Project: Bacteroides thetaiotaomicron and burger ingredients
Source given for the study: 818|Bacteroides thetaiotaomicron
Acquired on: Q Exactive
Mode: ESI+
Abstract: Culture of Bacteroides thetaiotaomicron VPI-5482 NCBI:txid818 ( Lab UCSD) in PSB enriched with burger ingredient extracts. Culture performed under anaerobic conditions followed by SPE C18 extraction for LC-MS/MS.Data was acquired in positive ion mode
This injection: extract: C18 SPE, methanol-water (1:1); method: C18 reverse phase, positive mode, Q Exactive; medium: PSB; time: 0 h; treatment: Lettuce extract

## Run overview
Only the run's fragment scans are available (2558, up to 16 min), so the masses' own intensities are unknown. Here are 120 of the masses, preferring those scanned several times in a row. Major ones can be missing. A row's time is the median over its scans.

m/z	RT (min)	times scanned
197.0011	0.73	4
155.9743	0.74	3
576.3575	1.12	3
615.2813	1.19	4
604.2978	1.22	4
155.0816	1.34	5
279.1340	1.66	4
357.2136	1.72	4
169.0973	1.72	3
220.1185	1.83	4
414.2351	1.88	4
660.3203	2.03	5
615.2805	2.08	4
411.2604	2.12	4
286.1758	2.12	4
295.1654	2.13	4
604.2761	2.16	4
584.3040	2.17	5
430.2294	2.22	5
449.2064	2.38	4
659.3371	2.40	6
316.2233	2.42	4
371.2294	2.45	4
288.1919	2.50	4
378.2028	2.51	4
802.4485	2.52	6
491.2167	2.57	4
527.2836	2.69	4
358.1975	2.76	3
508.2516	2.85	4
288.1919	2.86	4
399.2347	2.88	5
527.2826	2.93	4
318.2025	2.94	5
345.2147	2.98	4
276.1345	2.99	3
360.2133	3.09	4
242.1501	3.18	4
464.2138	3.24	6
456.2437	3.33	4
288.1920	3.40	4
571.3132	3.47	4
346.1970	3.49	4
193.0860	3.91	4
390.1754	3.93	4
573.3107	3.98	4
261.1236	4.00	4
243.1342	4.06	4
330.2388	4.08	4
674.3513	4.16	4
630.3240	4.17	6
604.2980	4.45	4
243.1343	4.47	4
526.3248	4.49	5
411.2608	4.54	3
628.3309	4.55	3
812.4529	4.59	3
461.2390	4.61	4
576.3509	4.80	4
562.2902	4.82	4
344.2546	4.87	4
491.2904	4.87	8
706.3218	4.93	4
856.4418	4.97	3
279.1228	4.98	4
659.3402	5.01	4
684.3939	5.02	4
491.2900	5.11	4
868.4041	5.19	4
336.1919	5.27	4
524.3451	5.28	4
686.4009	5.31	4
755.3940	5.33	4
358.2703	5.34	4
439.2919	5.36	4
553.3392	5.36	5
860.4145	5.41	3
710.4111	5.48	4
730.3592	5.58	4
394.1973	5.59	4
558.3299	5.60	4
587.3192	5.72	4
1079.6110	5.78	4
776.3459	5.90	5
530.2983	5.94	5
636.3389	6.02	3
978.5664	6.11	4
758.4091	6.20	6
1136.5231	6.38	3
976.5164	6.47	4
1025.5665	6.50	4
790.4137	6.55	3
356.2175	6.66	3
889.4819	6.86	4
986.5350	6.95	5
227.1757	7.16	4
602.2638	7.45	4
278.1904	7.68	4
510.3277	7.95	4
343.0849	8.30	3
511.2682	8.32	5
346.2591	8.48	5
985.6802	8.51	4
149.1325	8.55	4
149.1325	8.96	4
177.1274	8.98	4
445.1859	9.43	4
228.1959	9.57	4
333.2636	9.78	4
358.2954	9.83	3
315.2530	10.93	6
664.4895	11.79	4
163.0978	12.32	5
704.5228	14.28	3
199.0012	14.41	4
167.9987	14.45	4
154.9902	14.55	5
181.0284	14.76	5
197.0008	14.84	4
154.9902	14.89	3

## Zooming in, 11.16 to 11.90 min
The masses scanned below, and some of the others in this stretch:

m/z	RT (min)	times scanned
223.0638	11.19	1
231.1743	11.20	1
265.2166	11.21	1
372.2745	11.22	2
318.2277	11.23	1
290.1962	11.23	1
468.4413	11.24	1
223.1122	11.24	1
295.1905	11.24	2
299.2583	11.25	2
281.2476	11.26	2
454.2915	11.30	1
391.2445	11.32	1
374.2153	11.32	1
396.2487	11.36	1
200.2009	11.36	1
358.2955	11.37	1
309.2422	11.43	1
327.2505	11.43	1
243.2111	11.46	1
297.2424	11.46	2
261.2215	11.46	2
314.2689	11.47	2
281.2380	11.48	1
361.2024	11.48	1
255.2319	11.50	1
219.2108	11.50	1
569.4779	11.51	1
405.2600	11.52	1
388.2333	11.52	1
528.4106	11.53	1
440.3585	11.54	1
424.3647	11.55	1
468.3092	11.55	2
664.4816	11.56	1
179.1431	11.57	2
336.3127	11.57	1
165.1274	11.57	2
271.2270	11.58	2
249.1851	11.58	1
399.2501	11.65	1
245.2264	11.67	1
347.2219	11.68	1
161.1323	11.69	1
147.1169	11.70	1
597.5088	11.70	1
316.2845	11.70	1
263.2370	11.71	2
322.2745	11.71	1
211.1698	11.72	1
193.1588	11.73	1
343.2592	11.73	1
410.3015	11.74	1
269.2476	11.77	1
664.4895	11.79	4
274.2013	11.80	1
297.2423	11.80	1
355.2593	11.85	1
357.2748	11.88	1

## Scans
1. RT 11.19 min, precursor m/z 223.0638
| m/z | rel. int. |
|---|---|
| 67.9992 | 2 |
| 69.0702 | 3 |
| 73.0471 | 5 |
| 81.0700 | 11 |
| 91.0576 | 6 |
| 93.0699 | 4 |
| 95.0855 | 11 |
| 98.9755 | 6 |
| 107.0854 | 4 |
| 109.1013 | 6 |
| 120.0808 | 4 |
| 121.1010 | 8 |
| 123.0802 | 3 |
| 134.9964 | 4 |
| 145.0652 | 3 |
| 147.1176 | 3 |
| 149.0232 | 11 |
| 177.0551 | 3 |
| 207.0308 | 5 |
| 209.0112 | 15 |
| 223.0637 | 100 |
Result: Small ions: 120.0808 C8H10N+, 107.0854 C8H11+, 95.0855 C7H11+, 93.0699 C7H9+, 81.0700 C6H9+, 69.0702 C5H9+.

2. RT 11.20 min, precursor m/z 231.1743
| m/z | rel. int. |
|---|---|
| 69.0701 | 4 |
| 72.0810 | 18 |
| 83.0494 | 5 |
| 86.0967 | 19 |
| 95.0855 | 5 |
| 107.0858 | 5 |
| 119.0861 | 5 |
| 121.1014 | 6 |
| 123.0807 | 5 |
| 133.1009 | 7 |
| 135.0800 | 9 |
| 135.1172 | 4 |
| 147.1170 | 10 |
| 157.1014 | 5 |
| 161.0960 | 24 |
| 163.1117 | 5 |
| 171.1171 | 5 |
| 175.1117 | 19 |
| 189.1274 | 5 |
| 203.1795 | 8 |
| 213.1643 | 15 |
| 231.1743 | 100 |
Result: Precursor loses H2O to 213.1643, CO to 203.1795, C4H8 to 175.1117, C5H8 to 163.1117. Small ions: 171.1171 C13H15+, 163.1117 C11H15O+, 157.1014 C12H13+, 147.1170 C11H15+, 135.1172 C10H15+, 133.1009 C10H13+, 123.0807 C8H11O+, 121.1014 C9H13+, 119.0861 C9H11+, 107.0858 C8H11+, 95.0855 C7H11+, 83.0494 C5H7O+, 69.0701 C5H9+.

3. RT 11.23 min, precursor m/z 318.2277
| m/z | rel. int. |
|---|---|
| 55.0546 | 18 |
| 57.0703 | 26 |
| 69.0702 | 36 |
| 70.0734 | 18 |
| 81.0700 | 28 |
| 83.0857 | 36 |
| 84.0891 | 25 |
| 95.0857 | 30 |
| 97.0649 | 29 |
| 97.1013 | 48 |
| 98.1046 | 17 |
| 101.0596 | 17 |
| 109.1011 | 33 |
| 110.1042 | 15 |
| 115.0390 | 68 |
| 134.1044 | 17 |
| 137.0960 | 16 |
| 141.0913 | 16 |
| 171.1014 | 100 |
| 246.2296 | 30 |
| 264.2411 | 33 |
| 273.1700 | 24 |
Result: Ion formula probably C16H32NO5+. (p = 0.53).
Peak formulas, by exact mass:
- 273.1700 = C14H25O5+ loss of C2H7N
- 171.1014 = C9H15O3+
- 141.0913 = C8H13O2+
- 137.0960 = C9H13O+
- 115.0390 = C5H7O3+
- 109.1011 = C8H13+
- 101.0596 = C5H9O2+
- 97.1013 = C7H13+
- 97.0649 = C6H9O+
- 95.0857 = C7H11+
- 83.0857 = C6H11+
- 81.0700 = C6H9+
- 69.0702 = C5H9+
- 57.0703 = C4H9+
- 55.0546 = C4H7+

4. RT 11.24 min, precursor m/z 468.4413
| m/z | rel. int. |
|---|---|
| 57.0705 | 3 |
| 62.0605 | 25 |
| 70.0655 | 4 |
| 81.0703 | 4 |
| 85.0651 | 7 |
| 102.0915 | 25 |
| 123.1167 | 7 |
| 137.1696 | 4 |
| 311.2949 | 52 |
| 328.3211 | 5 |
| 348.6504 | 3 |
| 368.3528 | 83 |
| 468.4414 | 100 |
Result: Likely CCCCCCCCCCCCCCCCCC(=O)OCCN1C(C)(C)CC(O)CC1(C)C or a close isomer (C29H57NO3, [M+H]+). (p = 0.72). Class: Fatty Acyls.
Peak formulas, by exact mass:
- 468.4414 = C29H58NO3+ (precursor)
- 368.3528 = C23H46NO2+
- 328.3211 = C20H42NO2+
- 311.2949 = C20H39O2+
- 123.1167 = C9H15+
- 102.0915 = C5H12NO+
- 85.0651 = C5H9O+
- 81.0703 = C6H9+
- 70.0655 = C4H8N+
- 62.0605 = C2H8NO+

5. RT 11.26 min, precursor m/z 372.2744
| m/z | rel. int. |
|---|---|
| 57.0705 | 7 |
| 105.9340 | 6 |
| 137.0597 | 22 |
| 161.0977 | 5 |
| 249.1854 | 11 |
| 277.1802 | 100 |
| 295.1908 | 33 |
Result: Ion formula probably C20H38NO5+. (p = 0.62).
Peak formulas, by exact mass:
- 295.1908 = C17H27O4+
- 277.1802 = C17H25O3+
- 137.0597 = C8H9O2+
- 57.0705 = C4H9+

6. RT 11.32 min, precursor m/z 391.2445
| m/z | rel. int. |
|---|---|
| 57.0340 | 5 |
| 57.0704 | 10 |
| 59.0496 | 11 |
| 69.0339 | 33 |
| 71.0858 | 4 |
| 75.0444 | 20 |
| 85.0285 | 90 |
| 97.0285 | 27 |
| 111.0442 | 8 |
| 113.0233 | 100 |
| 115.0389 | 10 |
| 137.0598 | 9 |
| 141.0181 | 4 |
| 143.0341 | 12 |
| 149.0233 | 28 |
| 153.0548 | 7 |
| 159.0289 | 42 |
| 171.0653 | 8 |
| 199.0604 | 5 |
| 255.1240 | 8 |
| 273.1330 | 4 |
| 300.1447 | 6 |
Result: Small ions: 171.0653 C8H11O4+, 159.0289 C6H7O5+, 153.0548 C8H9O3+, 143.0341 C6H7O4+, 115.0389 C5H7O3+, 113.0233 C5H5O3+, 111.0442 C6H7O2+, 97.0285 C5H5O2+, 85.0285 C4H5O2+, 75.0444 C3H7O2+, 69.0339 C4H5O+, 59.0496 C3H7O+, 57.0704 C4H9+, 57.0340 C3H5O+.

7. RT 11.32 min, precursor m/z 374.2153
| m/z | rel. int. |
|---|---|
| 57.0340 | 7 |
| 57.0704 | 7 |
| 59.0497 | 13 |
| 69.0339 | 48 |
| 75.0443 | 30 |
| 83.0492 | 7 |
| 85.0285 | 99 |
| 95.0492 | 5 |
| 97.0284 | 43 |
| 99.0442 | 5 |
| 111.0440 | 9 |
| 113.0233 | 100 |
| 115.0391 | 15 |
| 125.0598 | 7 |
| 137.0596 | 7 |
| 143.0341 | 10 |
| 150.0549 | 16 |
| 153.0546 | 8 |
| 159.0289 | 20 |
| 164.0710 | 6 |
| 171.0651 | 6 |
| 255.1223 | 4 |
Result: Ion formula probably C18H32NO7+. (p = 0.60).
Peak formulas, by exact mass:
- 255.1223 = C13H19O5+
- 171.0651 = C8H11O4+
- 164.0710 = C9H10NO2+
- 159.0289 = C6H7O5+
- 153.0546 = C8H9O3+
- 150.0549 = C8H8NO2+
- 143.0341 = C6H7O4+
- 137.0596 = C8H9O2+
- 125.0598 = C7H9O2+
- 115.0391 = C5H7O3+
- 113.0233 = C5H5O3+
- 111.0440 = C6H7O2+
- 99.0442 = C5H7O2+
- 97.0284 = C5H5O2+
- 95.0492 = C6H7O+
- 85.0285 = C4H5O2+
- 83.0492 = C5H7O+
- 75.0443 = C3H7O2+
- 69.0339 = C4H5O+
- 59.0497 = C3H7O+
- 57.0704 = C4H9+
- 57.0340 = C3H5O+

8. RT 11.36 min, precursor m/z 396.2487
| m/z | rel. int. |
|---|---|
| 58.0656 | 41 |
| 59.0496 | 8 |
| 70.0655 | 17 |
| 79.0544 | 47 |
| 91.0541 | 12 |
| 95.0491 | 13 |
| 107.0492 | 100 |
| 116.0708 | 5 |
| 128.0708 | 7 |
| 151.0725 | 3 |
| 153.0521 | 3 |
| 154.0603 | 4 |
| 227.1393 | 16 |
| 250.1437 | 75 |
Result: Small ions: 128.0708 C6H10NO2+, 107.0492 C7H7O+, 95.0491 C6H7O+, 91.0541 C7H7+, 79.0544 C6H7+, 70.0655 C4H8N+, 59.0496 C3H7O+, 58.0656 C3H8N+. Ranked ion formulas (unconfirmed): C20H34N3O5+, score 0.11.

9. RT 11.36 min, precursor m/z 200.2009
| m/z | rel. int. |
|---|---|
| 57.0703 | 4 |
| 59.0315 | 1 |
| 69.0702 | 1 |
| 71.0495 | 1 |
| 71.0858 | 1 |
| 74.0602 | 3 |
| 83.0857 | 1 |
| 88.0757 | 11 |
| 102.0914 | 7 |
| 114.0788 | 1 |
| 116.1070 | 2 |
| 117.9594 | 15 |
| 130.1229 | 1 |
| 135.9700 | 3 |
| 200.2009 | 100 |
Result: Ion formula C12H26NO+; adduct and structure open. (p = 1.00).
Peak formulas, by exact mass:
- 200.2009 = C12H26NO+ (precursor)
- 130.1229 = C7H16NO+ loss of C5H10
- 116.1070 = C6H14NO+ loss of C6H12
- 102.0914 = C5H12NO+ loss of C7H14
- 88.0757 = C4H10NO+
- 83.0857 = C6H11+
- 74.0602 = C3H8NO+
- 71.0858 = C5H11+
- 71.0495 = C4H7O+
- 69.0702 = C5H9+
- 57.0703 = C4H9+

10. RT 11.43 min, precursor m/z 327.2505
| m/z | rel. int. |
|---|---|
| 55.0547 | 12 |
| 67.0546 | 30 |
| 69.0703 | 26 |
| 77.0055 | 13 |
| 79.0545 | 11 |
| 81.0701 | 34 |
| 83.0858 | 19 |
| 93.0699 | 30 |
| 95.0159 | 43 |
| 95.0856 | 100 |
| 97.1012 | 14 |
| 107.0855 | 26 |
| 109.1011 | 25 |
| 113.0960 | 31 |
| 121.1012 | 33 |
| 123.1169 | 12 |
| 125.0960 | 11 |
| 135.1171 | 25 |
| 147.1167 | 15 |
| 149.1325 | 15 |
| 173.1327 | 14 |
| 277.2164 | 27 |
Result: Small ions: 125.0960 C8H13O+, 123.1169 C9H15+, 121.1012 C9H13+, 113.0960 C7H13O+, 109.1011 C8H13+, 107.0855 C8H11+, 97.1012 C7H13+, 95.0856 C7H11+, 93.0699 C7H9+, 83.0858 C6H11+, 81.0701 C6H9+, 79.0545 C6H7+, 69.0703 C5H9+, 67.0546 C5H7+, 55.0547 C4H7+.

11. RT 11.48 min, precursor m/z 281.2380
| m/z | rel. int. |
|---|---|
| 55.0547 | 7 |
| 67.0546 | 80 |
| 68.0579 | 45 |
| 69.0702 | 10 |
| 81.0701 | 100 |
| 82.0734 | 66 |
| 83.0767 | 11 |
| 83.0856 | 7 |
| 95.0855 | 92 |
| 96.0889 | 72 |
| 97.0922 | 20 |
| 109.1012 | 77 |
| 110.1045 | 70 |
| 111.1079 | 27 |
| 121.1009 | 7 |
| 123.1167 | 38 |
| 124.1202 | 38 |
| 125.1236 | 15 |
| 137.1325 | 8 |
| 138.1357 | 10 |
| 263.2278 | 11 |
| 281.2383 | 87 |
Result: Ion formula probably C18H31O2+. What was isolated is the M+2 isotope of that ion. (p = 0.81)

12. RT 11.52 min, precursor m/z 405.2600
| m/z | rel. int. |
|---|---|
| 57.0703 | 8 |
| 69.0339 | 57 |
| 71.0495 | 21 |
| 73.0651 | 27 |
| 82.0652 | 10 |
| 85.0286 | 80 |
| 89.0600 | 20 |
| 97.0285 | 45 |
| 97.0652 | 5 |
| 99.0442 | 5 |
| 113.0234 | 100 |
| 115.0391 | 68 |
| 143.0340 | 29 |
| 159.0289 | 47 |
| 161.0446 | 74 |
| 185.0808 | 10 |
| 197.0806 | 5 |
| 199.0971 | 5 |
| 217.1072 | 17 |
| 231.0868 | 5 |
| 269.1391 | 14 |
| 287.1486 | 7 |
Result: Small ions: 161.0446 C6H9O5+, 159.0289 C6H7O5+, 143.0340 C6H7O4+, 115.0391 C5H7O3+, 113.0234 C5H5O3+, 99.0442 C5H7O2+, 97.0652 C6H9O+, 97.0285 C5H5O2+, 89.0600 C4H9O2+, 85.0286 C4H5O2+, 82.0652 C5H8N+, 73.0651 C4H9O+, 71.0495 C4H7O+, 69.0339 C4H5O+, 57.0703 C4H9+.

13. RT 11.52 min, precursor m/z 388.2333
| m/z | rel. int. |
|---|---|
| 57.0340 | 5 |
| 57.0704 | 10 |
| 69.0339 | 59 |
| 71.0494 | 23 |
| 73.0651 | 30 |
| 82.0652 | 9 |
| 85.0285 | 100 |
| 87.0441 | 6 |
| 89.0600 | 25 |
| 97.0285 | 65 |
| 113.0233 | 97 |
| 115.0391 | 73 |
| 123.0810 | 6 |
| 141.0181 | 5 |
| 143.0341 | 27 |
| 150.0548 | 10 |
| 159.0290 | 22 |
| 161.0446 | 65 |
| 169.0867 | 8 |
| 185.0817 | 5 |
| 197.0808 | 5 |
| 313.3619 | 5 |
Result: Ranked ion formulas (unconfirmed): C19H34NO7+, score 0.90. Under C19H34NO7+: assigned product ions: 197.0808 C10H13O4+, 185.0817 C9H13O4+, 169.0867 C9H13O3+, 161.0446 C6H9O5+, 159.0290 C6H7O5+, 150.0548 C8H8NO2+, 143.0341 C6H7O4+, 141.0181 C6H5O4+, 123.0810 C8H11O+, 115.0391 C5H7O3+, 113.0233 C5H5O3+, 97.0285 C5H5O2+, 89.0600 C4H9O2+, 87.0441 C4H7O2+, 85.0285 C4H5O2+, 73.0651 C4H9O+, 71.0494 C4H7O+, 69.0339 C4H5O+, 57.0704 C4H9+, 57.0340 C3H5O+.

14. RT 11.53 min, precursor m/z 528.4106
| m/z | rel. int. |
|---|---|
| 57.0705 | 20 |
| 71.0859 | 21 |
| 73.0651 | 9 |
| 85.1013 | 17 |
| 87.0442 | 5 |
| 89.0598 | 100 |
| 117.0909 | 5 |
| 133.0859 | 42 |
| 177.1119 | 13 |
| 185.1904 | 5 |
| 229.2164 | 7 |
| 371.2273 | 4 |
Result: Likely CCCCCCCCCCOCCOCCOCCOCCOCCOCCOCCOCCO or a close isomer (C26H54O9, [M+NH4]+). (p = 0.71). Class: Organooxygen compounds.
Peak formulas, by exact mass:
- 371.2273 = C16H35O9+
- 229.2164 = C14H29O2+
- 185.1904 = C12H25O+
- 177.1119 = C8H17O4+
- 133.0859 = C6H13O3+
- 117.0909 = C6H13O2+
- 89.0598 = C4H9O2+
- 87.0442 = C4H7O2+
- 85.1013 = C6H13+
- 73.0651 = C4H9O+
- 71.0859 = C5H11+
- 57.0705 = C4H9+

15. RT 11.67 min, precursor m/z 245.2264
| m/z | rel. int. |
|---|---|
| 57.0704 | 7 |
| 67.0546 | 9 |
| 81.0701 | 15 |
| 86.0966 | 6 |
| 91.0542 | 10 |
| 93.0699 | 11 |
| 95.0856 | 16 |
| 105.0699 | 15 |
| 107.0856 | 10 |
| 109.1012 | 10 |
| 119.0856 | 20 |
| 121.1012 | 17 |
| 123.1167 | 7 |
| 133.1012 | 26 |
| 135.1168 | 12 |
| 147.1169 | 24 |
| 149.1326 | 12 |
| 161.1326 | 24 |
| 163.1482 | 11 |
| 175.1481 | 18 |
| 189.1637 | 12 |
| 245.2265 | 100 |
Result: Formula only (level 4): ion C18H29+; adduct uncertain.
Peak formulas, by exact mass:
- 245.2265 = C18H29+ (precursor)
- 189.1637 = C14H21+ loss of C4H8
- 175.1481 = C13H19+ loss of C5H10
- 163.1482 = C12H19+ loss of C6H10
- 161.1326 = C12H17+ loss of C6H12
- 149.1326 = C11H17+ loss of C7H12
- 147.1169 = C11H15+ loss of C7H14
- 135.1168 = C10H15+
- 133.1012 = C10H13+
- 123.1167 = C9H15+
- 121.1012 = C9H13+
- 119.0856 = C9H11+
- 109.1012 = C8H13+
- 107.0856 = C8H11+
- 105.0699 = C8H9+
- 95.0856 = C7H11+
- 93.0699 = C7H9+
- 91.0542 = C7H7+
- 81.0701 = C6H9+
- 67.0546 = C5H7+
- 57.0704 = C4H9+

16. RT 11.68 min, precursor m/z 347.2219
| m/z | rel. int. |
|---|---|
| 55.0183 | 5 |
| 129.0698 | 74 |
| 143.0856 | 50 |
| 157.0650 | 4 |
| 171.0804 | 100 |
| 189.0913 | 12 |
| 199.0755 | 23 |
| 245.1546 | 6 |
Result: C21H31O4+; most likely C21H30O4 as [M+H]+. No structure assigned. (p = 0.86).
Peak formulas, by exact mass:
- 245.1546 = C16H21O2+
- 189.0913 = C12H13O2+
- 171.0804 = C12H11O+
- 157.0650 = C11H9O+
- 143.0856 = C11H11+
- 129.0698 = C10H9+
- 55.0183 = C3H3O+

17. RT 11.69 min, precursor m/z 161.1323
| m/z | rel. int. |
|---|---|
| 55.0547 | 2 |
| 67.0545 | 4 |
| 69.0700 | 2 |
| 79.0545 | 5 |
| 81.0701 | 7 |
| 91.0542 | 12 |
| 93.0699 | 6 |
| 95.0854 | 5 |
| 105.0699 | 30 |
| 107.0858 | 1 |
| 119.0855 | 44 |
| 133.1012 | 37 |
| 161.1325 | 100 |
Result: Ion formula C12H17+; adduct and structure open. (p = 0.99).
Peak formulas, by exact mass:
- 161.1325 = C12H17+ (precursor)
- 133.1012 = C10H13+ loss of C2H4
- 119.0855 = C9H11+ loss of C3H6
- 105.0699 = C8H9+ loss of C4H8
- 95.0854 = C7H11+ loss of C5H6
- 93.0699 = C7H9+ loss of C5H8
- 91.0542 = C7H7+ loss of C5H10
- 81.0701 = C6H9+ loss of C6H8
- 79.0545 = C6H7+ loss of C6H10
- 69.0700 = C5H9+ loss of C7H8
- 67.0545 = C5H7+ loss of C7H10
- 55.0547 = C4H7+

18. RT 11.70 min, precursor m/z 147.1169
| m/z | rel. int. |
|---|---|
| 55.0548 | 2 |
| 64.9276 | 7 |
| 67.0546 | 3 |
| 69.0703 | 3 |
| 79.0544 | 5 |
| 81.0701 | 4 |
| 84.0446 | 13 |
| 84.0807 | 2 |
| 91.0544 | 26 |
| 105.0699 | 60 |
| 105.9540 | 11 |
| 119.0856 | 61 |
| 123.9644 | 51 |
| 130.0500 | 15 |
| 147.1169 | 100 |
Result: Ion formula probably C11H15+. (p = 0.89).
Peak formulas, by exact mass:
- 147.1169 = C11H15+ (precursor)
- 119.0856 = C9H11+ loss of C2H4
- 105.0699 = C8H9+ loss of C3H6
- 91.0544 = C7H7+ loss of C4H8
- 81.0701 = C6H9+ loss of C5H6
- 79.0544 = C6H7+ loss of C5H8
- 69.0703 = C5H9+ loss of C6H6
- 67.0546 = C5H7+ loss of C6H8

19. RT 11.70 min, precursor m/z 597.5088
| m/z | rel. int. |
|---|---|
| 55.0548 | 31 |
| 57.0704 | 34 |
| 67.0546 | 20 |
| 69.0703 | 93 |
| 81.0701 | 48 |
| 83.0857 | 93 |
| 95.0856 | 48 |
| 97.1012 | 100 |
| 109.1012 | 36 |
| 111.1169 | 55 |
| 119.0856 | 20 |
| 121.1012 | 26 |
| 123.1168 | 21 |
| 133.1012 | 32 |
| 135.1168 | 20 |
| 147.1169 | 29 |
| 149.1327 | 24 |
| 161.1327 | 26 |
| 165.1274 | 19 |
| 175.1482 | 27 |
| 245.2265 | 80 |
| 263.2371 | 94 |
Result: Ion formula C36H69O6+; adduct and structure open. (p = 0.92). Class: Fatty Acyls.
Peak formulas, by exact mass:
- 263.2371 = C18H31O+
- 245.2265 = C18H29+
- 175.1482 = C13H19+
- 165.1274 = C11H17O+
- 161.1327 = C12H17+
- 149.1327 = C11H17+
- 147.1169 = C11H15+
- 135.1168 = C10H15+
- 133.1012 = C10H13+
- 123.1168 = C9H15+
- 121.1012 = C9H13+
- 119.0856 = C9H11+
- 111.1169 = C8H15+
- 109.1012 = C8H13+
- 97.1012 = C7H13+
- 95.0856 = C7H11+
- 83.0857 = C6H11+
- 81.0701 = C6H9+
- 69.0703 = C5H9+
- 67.0546 = C5H7+
- 57.0704 = C4H9+
- 55.0548 = C4H7+

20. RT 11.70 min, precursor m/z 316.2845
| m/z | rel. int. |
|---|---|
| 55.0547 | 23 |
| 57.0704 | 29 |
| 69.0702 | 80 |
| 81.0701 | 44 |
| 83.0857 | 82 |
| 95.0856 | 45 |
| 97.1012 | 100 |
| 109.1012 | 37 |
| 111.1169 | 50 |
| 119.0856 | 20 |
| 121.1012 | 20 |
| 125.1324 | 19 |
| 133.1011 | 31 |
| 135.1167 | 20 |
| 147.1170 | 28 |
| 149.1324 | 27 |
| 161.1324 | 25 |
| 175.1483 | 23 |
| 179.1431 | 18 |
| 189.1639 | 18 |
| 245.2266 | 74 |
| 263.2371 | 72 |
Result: Ion formula C18H38NO3+; adduct and structure open. (p = 1.00).
Peak formulas, by exact mass:
- 263.2371 = C18H31O+ loss of 2 H2O + NH3
- 245.2266 = C18H29+
- 161.1324 = C12H17+
- 149.1324 = C11H17+
- 147.1170 = C11H15+
- 135.1167 = C10H15+
- 133.1011 = C10H13+
- 125.1324 = C9H17+
- 121.1012 = C9H13+
- 119.0856 = C9H11+
- 111.1169 = C8H15+
- 109.1012 = C8H13+
- 97.1012 = C7H13+
- 95.0856 = C7H11+
- 83.0857 = C6H11+
- 81.0701 = C6H9+
- 69.0702 = C5H9+
- 57.0704 = C4H9+
- 55.0547 = C4H7+
Candidates for C18H34O3 [M+NH4]+, with the chance of each:
- 49% FA 18:1+1O, CCCCCCCCC1OC1CCCCCCCC(=O)O
- 51% not listed

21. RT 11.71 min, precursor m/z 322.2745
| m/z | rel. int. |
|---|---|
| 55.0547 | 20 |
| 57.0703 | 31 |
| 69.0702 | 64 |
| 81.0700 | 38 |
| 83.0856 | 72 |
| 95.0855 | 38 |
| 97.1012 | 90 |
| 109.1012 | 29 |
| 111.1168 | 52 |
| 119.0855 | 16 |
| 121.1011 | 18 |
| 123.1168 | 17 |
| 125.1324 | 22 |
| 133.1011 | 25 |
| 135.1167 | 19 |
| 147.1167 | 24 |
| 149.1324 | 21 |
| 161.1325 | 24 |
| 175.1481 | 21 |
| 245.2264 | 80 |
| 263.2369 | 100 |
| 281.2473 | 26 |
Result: Ion formula C20H36NO2+; adduct and structure open. (p = 0.97).
Peak formulas, by exact mass:
- 281.2473 = C18H33O2+ loss of C2H3N
- 263.2369 = C18H31O+ loss of C2H5NO
- 245.2264 = C18H29+ loss of C2H7NO2
- 175.1481 = C13H19+
- 161.1325 = C12H17+
- 149.1324 = C11H17+
- 147.1167 = C11H15+
- 135.1167 = C10H15+
- 133.1011 = C10H13+
- 125.1324 = C9H17+
- 123.1168 = C9H15+
- 121.1011 = C9H13+
- 119.0855 = C9H11+
- 111.1168 = C8H15+
- 109.1012 = C8H13+
- 97.1012 = C7H13+
- 95.0855 = C7H11+
- 83.0856 = C6H11+
- 81.0700 = C6H9+
- 69.0702 = C5H9+
- 57.0703 = C4H9+
- 55.0547 = C4H7+

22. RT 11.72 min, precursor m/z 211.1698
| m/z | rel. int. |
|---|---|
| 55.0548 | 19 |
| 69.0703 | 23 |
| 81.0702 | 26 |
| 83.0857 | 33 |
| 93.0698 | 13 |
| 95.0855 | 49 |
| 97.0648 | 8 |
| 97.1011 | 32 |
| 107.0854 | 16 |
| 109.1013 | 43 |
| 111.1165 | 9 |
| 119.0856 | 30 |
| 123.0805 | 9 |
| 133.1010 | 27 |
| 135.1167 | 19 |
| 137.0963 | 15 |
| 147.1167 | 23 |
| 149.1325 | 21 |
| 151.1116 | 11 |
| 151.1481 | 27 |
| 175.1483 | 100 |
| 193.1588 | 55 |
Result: Level 3: related to the [M+H-H2O]+ ion of 12-Hydroxy lauric acid, O=C(O)CCCCCCCCCCCO, with +C (+12.0000 Da). 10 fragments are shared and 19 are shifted. Ion formula C13H23O2+. The link is tentative.
Peak formulas, by exact mass:
- 193.1588 = C13H21O+ loss of H2O
- 175.1483 = C13H19+ loss of 2 H2O
- 151.1481 = C11H19+ loss of C2H4O2
- 151.1116 = C10H15O+ loss of C3H8O
- 149.1325 = C11H17+ loss of C2H6O2
- 147.1167 = C11H15+
- 137.0963 = C9H13O+ loss of C4H10O
- 135.1167 = C10H15+ loss of C3H8O2
- 133.1010 = C10H13+
- 123.0805 = C8H11O+ loss of C5H12O
- 111.1165 = C8H15+
- 109.1013 = C8H13+
- 107.0854 = C8H11+
- 97.1011 = C7H13+
- 97.0648 = C6H9O+
- 95.0855 = C7H11+
- 93.0698 = C7H9+
- 83.0857 = C6H11+
- 81.0702 = C6H9+
- 69.0703 = C5H9+
- 55.0548 = C4H7+

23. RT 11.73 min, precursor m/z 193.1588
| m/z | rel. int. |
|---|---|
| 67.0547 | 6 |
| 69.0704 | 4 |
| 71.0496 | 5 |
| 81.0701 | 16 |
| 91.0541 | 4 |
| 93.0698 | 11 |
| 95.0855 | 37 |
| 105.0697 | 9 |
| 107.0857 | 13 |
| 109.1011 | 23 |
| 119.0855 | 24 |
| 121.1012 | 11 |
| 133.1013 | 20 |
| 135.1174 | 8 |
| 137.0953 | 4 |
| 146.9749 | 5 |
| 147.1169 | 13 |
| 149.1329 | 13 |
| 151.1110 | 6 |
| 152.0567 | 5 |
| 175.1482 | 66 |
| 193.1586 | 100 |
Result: Level 3: related to the [M+H-2H2O]+ ion of 12-Hydroxy lauric acid, O=C(O)CCCCCCCCCCCO, with +C (+12.0000 Da). 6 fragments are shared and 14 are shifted. That gives C13H21O+. Treat the relationship as a lead only.
Peak formulas, by exact mass:
- 193.1586 = C13H21O+ (precursor)
- 175.1482 = C13H19+ loss of H2O
- 151.1110 = C10H15O+ loss of C3H6
- 149.1329 = C11H17+ loss of C2H4O
- 147.1169 = C11H15+ loss of C2H6O
- 137.0953 = C9H13O+ loss of C4H8
- 135.1174 = C10H15+ loss of C3H6O
- 133.1013 = C10H13+ loss of C3H8O
- 121.1012 = C9H13+ loss of C4H8O
- 119.0855 = C9H11+ loss of C4H10O
- 109.1011 = C8H13+ loss of C5H8O
- 107.0857 = C8H11+ loss of C5H10O
- 105.0697 = C8H9+ loss of C5H12O
- 95.0855 = C7H11+ loss of C6H10O
- 93.0698 = C7H9+
- 91.0541 = C7H7+
- 81.0701 = C6H9+
- 71.0496 = C4H7O+
- 69.0704 = C5H9+
- 67.0547 = C5H7+

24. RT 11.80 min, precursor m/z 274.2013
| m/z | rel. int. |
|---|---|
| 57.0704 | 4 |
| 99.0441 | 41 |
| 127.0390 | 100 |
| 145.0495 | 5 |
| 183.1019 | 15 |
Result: Ion formula C14H28NO4+; adduct and structure open. (p = 0.98).
Peak formulas, by exact mass:
- 145.0495 = C6H9O4+
- 127.0390 = C6H7O3+
- 99.0441 = C5H7O2+

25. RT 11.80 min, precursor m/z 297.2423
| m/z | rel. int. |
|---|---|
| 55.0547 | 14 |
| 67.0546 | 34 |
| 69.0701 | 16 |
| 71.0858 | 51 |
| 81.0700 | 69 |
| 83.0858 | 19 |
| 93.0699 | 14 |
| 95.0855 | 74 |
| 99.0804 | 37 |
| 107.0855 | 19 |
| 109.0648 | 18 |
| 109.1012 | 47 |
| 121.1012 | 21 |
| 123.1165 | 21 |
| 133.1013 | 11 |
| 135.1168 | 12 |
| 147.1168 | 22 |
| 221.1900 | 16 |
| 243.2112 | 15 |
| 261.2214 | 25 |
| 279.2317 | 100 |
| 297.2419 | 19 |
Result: Ion formula C18H33O3+; adduct and structure open. (p = 0.99).
Peak formulas, by exact mass:
- 297.2419 = C18H33O3+ (precursor)
- 279.2317 = C18H31O2+ loss of H2O
- 261.2214 = C18H29O+ loss of 2 H2O
- 243.2112 = C18H27+ loss of 3 H2O
- 221.1900 = C15H25O+ loss of C3H8O2
- 147.1168 = C11H15+
- 135.1168 = C10H15+
- 133.1013 = C10H13+
- 123.1165 = C9H15+
- 121.1012 = C9H13+
- 109.1012 = C8H13+
- 109.0648 = C7H9O+
- 107.0855 = C8H11+
- 99.0804 = C6H11O+
- 95.0855 = C7H11+
- 93.0699 = C7H9+
- 83.0858 = C6H11+
- 81.0700 = C6H9+
- 71.0858 = C5H11+
- 69.0701 = C5H9+
- 67.0546 = C5H7+
- 55.0547 = C4H7+

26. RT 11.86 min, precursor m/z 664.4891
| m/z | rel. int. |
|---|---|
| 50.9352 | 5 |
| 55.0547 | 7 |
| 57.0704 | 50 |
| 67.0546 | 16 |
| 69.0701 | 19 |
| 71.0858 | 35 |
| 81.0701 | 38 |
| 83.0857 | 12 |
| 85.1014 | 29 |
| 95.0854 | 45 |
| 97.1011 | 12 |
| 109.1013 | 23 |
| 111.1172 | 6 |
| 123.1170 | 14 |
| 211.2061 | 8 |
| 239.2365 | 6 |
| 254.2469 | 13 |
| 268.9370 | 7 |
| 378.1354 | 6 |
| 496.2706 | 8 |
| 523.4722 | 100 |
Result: [M+H]+ of PE 30:0, C35H70NO8P (rule-based lipid annotation). Only the total of carbons and double bonds is known.
Peak formulas, by exact mass:
- 523.4722 = C33H63O4+
- 254.2469 = C16H32NO+
- 239.2365 = C16H31O+
- 211.2061 = C14H27O+
- 123.1170 = C9H15+
- 111.1172 = C8H15+
- 109.1013 = C8H13+
- 97.1011 = C7H13+
- 95.0854 = C7H11+
- 85.1014 = C6H13+
- 83.0857 = C6H11+
- 81.0701 = C6H9+
- 71.0858 = C5H11+
- 69.0701 = C5H9+
- 67.0546 = C5H7+
- 57.0704 = C4H9+
- 55.0547 = C4H7+

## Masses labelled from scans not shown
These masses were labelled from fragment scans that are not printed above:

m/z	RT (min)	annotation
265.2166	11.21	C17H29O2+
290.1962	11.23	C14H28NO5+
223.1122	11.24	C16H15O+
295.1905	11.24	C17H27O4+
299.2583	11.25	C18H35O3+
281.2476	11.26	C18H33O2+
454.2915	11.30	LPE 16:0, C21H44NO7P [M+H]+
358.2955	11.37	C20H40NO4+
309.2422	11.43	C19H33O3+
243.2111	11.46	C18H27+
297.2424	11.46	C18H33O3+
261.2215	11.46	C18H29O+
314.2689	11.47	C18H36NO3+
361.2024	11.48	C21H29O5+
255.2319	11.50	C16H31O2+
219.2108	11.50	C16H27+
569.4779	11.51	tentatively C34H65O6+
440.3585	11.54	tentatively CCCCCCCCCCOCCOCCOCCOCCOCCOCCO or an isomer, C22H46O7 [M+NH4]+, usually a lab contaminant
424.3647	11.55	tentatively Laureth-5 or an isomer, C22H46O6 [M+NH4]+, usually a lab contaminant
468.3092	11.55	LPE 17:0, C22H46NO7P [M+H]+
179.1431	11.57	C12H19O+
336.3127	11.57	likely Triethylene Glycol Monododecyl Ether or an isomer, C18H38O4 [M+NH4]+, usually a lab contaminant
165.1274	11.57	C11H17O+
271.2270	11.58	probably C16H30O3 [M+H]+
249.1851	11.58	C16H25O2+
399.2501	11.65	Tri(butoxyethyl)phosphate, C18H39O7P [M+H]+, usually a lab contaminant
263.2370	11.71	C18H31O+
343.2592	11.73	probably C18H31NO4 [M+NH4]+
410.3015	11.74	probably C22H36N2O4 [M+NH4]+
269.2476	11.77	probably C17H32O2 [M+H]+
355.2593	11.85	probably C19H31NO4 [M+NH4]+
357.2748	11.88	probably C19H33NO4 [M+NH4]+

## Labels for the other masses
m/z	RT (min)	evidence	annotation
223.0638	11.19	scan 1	unknown
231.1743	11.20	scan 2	unknown
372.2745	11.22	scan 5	tentatively C20H38NO5+
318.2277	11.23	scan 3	tentatively C16H32NO5+
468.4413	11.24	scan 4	likely CCCCCCCCCCCCCCCCCC(=O)OCCN1C(C)(C)CC(O)CC1(C)C or an isomer, C29H57NO3 [M+H]+, usually a lab contaminant
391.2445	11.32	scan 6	unknown
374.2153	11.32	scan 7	tentatively C18H32NO7+
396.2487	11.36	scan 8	unknown
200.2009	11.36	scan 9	C12H26NO+
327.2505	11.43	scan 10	unknown
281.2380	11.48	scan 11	perhaps an isotope peak of C18H31O2+
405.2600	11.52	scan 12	unknown
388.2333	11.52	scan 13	unknown
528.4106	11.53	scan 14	likely CCCCCCCCCCOCCOCCOCCOCCOCCOCCOCCOCCO or an isomer, C26H54O9 [M+NH4]+, usually a lab contaminant
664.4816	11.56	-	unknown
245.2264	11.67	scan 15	C18H29+
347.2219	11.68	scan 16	probably C21H30O4 [M+H]+
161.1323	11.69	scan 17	C12H17+
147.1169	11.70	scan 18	tentatively C11H15+
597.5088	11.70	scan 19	C36H69O6+
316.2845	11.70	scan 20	C18H38NO3+
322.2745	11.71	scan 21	C20H36NO2+
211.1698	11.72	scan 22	C13H23O2+
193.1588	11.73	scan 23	C13H21O+
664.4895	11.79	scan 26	PE 30:0, C35H70NO8P [M+H]+
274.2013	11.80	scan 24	C14H28NO4+
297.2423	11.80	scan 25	C18H33O3+